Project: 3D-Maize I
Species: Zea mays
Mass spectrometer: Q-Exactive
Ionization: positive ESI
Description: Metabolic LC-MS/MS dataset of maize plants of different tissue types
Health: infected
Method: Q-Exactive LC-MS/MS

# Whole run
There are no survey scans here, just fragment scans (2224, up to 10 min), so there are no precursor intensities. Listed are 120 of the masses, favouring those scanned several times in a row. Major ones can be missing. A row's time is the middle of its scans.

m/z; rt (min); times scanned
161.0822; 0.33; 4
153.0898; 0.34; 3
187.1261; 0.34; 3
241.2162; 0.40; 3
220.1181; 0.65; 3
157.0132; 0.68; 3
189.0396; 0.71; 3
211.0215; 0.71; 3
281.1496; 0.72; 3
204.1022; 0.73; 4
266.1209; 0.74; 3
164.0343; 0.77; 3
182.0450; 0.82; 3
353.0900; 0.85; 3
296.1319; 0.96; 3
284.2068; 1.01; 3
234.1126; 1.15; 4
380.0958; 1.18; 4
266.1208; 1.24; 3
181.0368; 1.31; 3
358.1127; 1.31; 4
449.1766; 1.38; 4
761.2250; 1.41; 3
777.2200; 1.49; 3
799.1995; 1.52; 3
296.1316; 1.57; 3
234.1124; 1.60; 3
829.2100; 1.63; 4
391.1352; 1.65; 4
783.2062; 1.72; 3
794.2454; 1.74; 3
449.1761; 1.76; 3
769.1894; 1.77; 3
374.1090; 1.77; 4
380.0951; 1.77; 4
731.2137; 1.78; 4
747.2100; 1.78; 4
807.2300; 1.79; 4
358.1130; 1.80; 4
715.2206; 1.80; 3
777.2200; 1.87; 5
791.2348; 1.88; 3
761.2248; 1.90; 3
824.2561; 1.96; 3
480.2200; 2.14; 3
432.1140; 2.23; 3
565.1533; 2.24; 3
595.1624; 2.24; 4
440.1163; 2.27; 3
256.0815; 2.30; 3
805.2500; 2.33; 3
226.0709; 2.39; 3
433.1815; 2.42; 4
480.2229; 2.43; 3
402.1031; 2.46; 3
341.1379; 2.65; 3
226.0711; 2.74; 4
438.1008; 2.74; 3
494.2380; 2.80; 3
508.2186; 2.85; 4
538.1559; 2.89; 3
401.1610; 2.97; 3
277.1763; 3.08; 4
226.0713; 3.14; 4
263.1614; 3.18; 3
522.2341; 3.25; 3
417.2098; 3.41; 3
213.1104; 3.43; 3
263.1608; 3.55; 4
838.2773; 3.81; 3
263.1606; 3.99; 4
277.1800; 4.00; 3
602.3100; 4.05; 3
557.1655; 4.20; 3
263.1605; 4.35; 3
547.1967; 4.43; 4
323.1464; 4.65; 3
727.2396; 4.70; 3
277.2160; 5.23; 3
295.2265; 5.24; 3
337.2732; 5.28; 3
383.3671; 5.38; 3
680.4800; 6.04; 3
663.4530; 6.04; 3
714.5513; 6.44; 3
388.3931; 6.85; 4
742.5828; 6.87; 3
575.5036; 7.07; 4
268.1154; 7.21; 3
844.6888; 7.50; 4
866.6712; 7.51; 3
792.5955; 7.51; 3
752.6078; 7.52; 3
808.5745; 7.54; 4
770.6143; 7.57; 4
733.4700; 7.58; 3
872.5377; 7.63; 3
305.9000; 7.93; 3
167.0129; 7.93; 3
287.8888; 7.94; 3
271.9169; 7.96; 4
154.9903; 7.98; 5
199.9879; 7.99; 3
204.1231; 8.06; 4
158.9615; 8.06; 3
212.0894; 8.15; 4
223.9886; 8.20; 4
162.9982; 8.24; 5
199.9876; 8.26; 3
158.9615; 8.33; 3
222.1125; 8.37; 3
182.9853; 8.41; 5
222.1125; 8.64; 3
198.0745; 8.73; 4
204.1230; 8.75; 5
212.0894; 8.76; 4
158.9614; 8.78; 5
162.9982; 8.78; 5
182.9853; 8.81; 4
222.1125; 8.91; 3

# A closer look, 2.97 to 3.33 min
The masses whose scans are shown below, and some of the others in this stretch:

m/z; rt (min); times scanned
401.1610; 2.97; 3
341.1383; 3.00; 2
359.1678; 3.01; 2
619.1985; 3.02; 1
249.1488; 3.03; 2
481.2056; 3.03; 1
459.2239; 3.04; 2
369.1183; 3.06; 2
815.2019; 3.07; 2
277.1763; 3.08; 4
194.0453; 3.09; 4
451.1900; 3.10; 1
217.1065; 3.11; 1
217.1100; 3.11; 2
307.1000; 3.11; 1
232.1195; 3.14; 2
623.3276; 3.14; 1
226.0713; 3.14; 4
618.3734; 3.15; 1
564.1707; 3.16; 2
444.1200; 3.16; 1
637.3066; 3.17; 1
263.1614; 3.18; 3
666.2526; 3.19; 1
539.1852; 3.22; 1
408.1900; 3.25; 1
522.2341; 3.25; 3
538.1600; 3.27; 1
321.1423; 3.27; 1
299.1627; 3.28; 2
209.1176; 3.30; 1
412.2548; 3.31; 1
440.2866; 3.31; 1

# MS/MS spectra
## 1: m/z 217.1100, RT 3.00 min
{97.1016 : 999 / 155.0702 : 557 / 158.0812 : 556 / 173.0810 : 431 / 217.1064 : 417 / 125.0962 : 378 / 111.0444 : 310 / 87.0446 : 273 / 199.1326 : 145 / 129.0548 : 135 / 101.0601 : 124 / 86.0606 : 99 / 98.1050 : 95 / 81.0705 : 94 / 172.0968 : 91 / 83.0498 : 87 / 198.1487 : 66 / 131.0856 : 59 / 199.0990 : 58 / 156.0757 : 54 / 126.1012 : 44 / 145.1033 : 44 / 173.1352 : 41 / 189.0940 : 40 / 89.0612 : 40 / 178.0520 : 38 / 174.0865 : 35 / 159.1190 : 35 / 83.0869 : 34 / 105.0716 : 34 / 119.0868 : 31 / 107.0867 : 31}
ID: Small ions: 97.1016 C7H13+, 86.0606 C4H8NO+, 83.0498 C5H7O+, 81.0705 C6H9+.

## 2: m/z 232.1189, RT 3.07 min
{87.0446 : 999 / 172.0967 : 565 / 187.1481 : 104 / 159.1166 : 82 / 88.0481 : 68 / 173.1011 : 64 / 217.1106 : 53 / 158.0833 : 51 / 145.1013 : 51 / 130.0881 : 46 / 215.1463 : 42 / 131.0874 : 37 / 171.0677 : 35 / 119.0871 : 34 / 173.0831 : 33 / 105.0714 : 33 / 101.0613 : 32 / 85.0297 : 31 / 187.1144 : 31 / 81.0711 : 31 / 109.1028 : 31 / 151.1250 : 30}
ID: Likely formula C10H17NO5 ([M+H]+, ion C10H18NO5+). This scan alone may not settle the call.
Ranked candidates for C10H17NO5 [M+H]+: 0.13 2-[acetyl(2-acetyloxyethyl)amino]ethyl acetate, CC(=O)OCCN(CCOC(C)=O)C(C)=O; 0.87 other
Assigned peaks: m/z 172.0967 C8H14NO3+ (loss of C2H4O2); m/z 87.0446 C4H7O2+

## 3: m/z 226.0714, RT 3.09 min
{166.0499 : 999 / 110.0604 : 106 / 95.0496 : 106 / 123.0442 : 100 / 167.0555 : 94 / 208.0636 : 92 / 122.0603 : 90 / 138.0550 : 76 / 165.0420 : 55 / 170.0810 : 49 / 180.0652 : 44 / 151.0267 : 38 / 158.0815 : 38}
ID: Tentatively HDMBOA, COc1ccc2c(c1)OC(O)C(=O)N2OC (C10H11NO5, [M+H]+).
Ranked candidates for C10H11NO5 [M+H]+: 0.65 HDMBOA, COc1ccc2c(c1)OC(O)C(=O)N2OC; 0.04 4-hydroxy-2,7-dimethoxy-1,4-benzoxazin-3-one, COc1ccc2c(c1)OC(OC)C(=O)N2O; 0.03 COC(=O)C(=O)Nc1cc(OC)ccc1O (in silico); 0.28 other
Assigned peaks: m/z 180.0652 C9H10NO3+ (loss of CH2O2); m/z 170.0810 C8H12NO3+ (loss of C2O2); m/z 166.0499 C8H8NO3+ (loss of C2H4O2); m/z 138.0550 C7H8NO2+ (loss of C3H4O3); m/z 123.0442 C7H7O2+; m/z 122.0603 C7H8NO+; m/z 110.0604 C6H8NO+; m/z 95.0496 C6H7O+

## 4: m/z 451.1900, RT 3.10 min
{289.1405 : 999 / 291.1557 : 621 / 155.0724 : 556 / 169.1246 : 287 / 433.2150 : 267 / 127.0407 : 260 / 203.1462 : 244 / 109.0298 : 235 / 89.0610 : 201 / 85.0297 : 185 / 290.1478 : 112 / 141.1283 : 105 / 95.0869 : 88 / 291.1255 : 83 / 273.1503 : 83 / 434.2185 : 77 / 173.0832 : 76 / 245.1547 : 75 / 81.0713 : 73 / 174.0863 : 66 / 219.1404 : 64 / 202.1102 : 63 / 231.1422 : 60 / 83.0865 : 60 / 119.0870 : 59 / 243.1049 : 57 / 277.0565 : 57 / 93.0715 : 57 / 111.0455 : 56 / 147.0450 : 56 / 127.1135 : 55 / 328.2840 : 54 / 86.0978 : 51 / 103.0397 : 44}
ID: Small ions: 141.1283 C9H17O+, 83.0865 C6H11+.

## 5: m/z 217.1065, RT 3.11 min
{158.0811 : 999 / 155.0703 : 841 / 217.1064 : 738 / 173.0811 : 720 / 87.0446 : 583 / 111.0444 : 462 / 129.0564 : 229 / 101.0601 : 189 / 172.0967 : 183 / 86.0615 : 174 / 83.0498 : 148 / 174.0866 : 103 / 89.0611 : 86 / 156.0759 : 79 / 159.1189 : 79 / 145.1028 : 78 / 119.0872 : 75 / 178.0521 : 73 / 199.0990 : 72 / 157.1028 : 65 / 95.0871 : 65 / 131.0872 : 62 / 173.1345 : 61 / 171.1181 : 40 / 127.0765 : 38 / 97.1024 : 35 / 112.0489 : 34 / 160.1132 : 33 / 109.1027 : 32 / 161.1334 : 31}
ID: Best ion formula, uncertain: C10H17O5+. May be an in-source fragment.
Assigned peaks: m/z 217.1064 precursor; m/z 173.0811 C8H13O4+ (loss of C2H4O); m/z 155.0703 C8H11O3+ (loss of C2H6O2); m/z 111.0444 C6H7O2+; m/z 101.0601 C5H9O2+; m/z 87.0446 C4H7O2+; m/z 83.0498 C5H7O+

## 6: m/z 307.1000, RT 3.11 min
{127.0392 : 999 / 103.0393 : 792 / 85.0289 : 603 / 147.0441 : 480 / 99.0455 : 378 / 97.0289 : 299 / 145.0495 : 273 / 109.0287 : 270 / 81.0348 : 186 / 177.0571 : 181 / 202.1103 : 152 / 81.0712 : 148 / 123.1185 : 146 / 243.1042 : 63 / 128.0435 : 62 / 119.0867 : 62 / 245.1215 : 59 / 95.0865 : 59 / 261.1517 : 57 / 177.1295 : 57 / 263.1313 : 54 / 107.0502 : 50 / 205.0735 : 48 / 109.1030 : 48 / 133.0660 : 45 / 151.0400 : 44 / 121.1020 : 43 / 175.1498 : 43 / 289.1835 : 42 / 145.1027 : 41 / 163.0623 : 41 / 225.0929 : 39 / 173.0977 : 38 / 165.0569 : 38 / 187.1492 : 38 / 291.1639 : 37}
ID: Small ions: 109.0287 C6H5O2+, 103.0393 C4H7O3+, 97.0289 C5H5O2+, 95.0865 C7H11+, 85.0289 C4H5O2+.

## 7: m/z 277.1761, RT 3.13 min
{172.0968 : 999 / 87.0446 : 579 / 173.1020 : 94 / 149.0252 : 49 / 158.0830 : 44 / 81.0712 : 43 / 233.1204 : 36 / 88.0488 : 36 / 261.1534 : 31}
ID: Best ion formula, uncertain: C12H25N2O5+.
Assigned peaks: m/z 172.0968 C8H14NO3+; m/z 87.0446 C4H7O2+

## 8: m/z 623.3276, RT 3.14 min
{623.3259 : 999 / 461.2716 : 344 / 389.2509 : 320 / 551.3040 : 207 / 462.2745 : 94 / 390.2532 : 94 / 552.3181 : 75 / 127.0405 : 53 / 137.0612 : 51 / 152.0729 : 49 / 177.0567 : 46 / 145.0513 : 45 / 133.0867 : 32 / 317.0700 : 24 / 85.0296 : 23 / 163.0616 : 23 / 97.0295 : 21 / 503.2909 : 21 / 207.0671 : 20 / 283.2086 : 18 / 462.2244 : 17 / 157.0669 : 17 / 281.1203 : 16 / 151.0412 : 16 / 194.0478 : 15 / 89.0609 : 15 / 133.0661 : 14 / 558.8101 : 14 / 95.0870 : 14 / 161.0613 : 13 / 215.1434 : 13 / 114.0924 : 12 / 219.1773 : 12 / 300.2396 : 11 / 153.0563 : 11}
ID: Small ions: 145.0513 C7H5N4+, 133.0867 C6H13O3+.

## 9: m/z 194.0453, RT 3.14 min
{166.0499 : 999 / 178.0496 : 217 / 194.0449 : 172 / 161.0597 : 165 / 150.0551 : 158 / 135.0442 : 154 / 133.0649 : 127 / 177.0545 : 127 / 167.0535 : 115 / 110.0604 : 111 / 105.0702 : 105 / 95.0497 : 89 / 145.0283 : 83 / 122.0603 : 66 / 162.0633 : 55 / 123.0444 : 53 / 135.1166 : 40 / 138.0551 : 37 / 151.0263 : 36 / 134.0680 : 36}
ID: Ion formula C9H8NO4+; adduct and structure open.
Assigned peaks: m/z 194.0449 precursor; m/z 166.0499 C8H8NO3+ (loss of CO); m/z 150.0551 C8H8NO2+ (loss of CO2); m/z 135.0442 C8H7O2+ (loss of CHNO2); m/z 123.0444 C7H7O2+ (loss of C2HNO2); m/z 122.0603 C7H8NO+ (loss of C2O3); m/z 110.0604 C6H8NO+ (loss of C3O3); m/z 95.0497 C6H7O+ (loss of C3HNO3)

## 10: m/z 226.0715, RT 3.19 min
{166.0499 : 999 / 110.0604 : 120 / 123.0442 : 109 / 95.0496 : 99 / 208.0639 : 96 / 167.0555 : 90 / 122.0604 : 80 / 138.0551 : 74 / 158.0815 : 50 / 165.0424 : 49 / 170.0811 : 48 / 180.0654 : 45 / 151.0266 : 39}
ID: Tentatively HDMBOA, COc1ccc2c(c1)OC(O)C(=O)N2OC (C10H11NO5, [M+H]+).
Ranked candidates for C10H11NO5 [M+H]+: 0.64 HDMBOA, COc1ccc2c(c1)OC(O)C(=O)N2OC; 0.04 4-hydroxy-2,7-dimethoxy-1,4-benzoxazin-3-one, COc1ccc2c(c1)OC(OC)C(=O)N2O; 0.03 COC(=O)C(=O)Nc1cc(OC)ccc1O (in silico); 0.29 other
Assigned peaks: m/z 180.0654 C9H10NO3+ (loss of CH2O2); m/z 170.0811 C8H12NO3+ (loss of C2O2); m/z 166.0499 C8H8NO3+ (loss of C2H4O2); m/z 138.0551 C7H8NO2+ (loss of C3H4O3); m/z 123.0442 C7H7O2+; m/z 122.0604 C7H8NO+; m/z 110.0604 C6H8NO+; m/z 95.0496 C6H7O+

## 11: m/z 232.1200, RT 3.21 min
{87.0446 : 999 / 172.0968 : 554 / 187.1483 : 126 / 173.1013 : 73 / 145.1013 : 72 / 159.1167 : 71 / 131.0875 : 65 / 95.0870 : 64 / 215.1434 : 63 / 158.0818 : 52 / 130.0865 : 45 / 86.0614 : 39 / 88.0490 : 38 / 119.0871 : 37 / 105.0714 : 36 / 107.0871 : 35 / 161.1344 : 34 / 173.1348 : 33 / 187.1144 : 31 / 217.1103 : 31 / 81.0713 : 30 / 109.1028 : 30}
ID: Small ions: 159.1167 C12H15+, 158.0818 C7H12NO3+, 87.0446 C4H7O2+.

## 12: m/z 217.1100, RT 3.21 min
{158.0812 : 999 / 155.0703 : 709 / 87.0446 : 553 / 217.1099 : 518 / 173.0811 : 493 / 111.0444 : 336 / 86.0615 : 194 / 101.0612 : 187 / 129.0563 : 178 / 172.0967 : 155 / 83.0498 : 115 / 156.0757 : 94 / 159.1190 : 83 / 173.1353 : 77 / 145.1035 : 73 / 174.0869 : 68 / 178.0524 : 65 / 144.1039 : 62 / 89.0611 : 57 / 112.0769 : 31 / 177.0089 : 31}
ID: Small ions: 83.0498 C5H7O+.

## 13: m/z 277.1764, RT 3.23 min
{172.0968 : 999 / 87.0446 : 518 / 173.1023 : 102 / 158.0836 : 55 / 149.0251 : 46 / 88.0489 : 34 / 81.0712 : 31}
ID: Best ion formula, uncertain: C12H25N2O5+.
Assigned peaks: m/z 172.0968 C8H14NO3+; m/z 87.0446 C4H7O2+

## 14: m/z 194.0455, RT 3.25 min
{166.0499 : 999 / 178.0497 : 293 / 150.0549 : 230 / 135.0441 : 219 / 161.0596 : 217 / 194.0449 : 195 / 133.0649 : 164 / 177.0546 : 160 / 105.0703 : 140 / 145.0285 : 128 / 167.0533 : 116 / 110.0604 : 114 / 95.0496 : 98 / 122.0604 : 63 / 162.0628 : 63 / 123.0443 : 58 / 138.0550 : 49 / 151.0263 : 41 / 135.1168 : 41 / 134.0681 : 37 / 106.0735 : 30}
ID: Ion formula C9H8NO4+; adduct and structure open.
Assigned peaks: m/z 194.0449 precursor; m/z 166.0499 C8H8NO3+ (loss of CO); m/z 150.0549 C8H8NO2+ (loss of CO2); m/z 138.0550 C7H8NO2+ (loss of C2O2); m/z 135.0441 C8H7O2+ (loss of CHNO2); m/z 123.0443 C7H7O2+ (loss of C2HNO2); m/z 122.0604 C7H8NO+ (loss of C2O3); m/z 110.0604 C6H8NO+ (loss of C3O3); m/z 95.0496 C6H7O+ (loss of C3HNO3)

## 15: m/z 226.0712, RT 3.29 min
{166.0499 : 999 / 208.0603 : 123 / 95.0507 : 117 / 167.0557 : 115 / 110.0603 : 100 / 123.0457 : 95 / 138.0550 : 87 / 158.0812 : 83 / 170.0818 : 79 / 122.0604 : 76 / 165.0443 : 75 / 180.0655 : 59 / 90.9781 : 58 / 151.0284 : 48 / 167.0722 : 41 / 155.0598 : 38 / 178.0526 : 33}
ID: Tentatively HDMBOA, COc1ccc2c(c1)OC(O)C(=O)N2OC (C10H11NO5, [M+H]+).
Ranked candidates for C10H11NO5 [M+H]+: 0.63 HDMBOA, COc1ccc2c(c1)OC(O)C(=O)N2OC; 0.04 4-hydroxy-2,7-dimethoxy-1,4-benzoxazin-3-one, COc1ccc2c(c1)OC(OC)C(=O)N2O; 0.03 COC(=O)C(=O)Nc1cc(OC)ccc1O (in silico); 0.30 other
Assigned peaks: m/z 208.0603 C10H10NO4+ (loss of H2O); m/z 180.0655 C9H10NO3+ (loss of CH2O2); m/z 170.0818 C8H12NO3+ (loss of C2O2); m/z 166.0499 C8H8NO3+ (loss of C2H4O2); m/z 138.0550 C7H8NO2+ (loss of C3H4O3); m/z 122.0604 C7H8NO+; m/z 110.0603 C6H8NO+

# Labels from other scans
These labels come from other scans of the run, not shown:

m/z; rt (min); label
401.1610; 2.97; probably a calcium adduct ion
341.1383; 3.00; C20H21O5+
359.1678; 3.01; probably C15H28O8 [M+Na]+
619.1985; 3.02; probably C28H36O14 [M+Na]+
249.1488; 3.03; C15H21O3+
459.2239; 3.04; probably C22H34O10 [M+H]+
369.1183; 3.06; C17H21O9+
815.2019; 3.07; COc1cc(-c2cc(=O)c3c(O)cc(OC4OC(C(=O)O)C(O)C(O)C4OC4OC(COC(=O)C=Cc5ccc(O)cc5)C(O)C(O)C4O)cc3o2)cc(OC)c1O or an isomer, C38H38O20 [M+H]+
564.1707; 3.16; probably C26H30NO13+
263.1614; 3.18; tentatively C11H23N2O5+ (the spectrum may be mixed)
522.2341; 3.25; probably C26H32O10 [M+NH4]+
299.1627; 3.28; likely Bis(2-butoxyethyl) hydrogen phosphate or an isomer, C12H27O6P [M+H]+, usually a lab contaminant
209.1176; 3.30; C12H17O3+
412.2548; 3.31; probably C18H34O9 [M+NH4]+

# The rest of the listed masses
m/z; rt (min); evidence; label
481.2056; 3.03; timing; probably [M+Na]+ of the molecule that gives 459.2239 (C22H34O10)
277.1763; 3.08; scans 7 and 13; tentatively C12H25N2O5+
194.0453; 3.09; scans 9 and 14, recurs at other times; C9H8NO4+ (perhaps background, or a peak's tail)
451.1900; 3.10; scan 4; unknown
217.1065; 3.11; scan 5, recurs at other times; tentatively C10H17O5+ (perhaps background, or a peak's tail)
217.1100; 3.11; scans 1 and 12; unknown
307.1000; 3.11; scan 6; unknown
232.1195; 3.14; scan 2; probably C10H17NO5 [M+H]+
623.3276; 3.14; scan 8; unknown
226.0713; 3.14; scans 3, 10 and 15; tentatively HDMBOA, C10H11NO5 [M+H]+
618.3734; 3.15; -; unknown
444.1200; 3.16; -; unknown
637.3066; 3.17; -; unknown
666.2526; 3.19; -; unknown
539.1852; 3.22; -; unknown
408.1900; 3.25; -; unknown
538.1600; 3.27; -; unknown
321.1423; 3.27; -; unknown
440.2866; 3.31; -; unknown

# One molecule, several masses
- At 3.04 min, 2 masses probably come from one molecule, C22H34O10: 459.2239 [M+H]+ and 481.2056 [M+Na]+.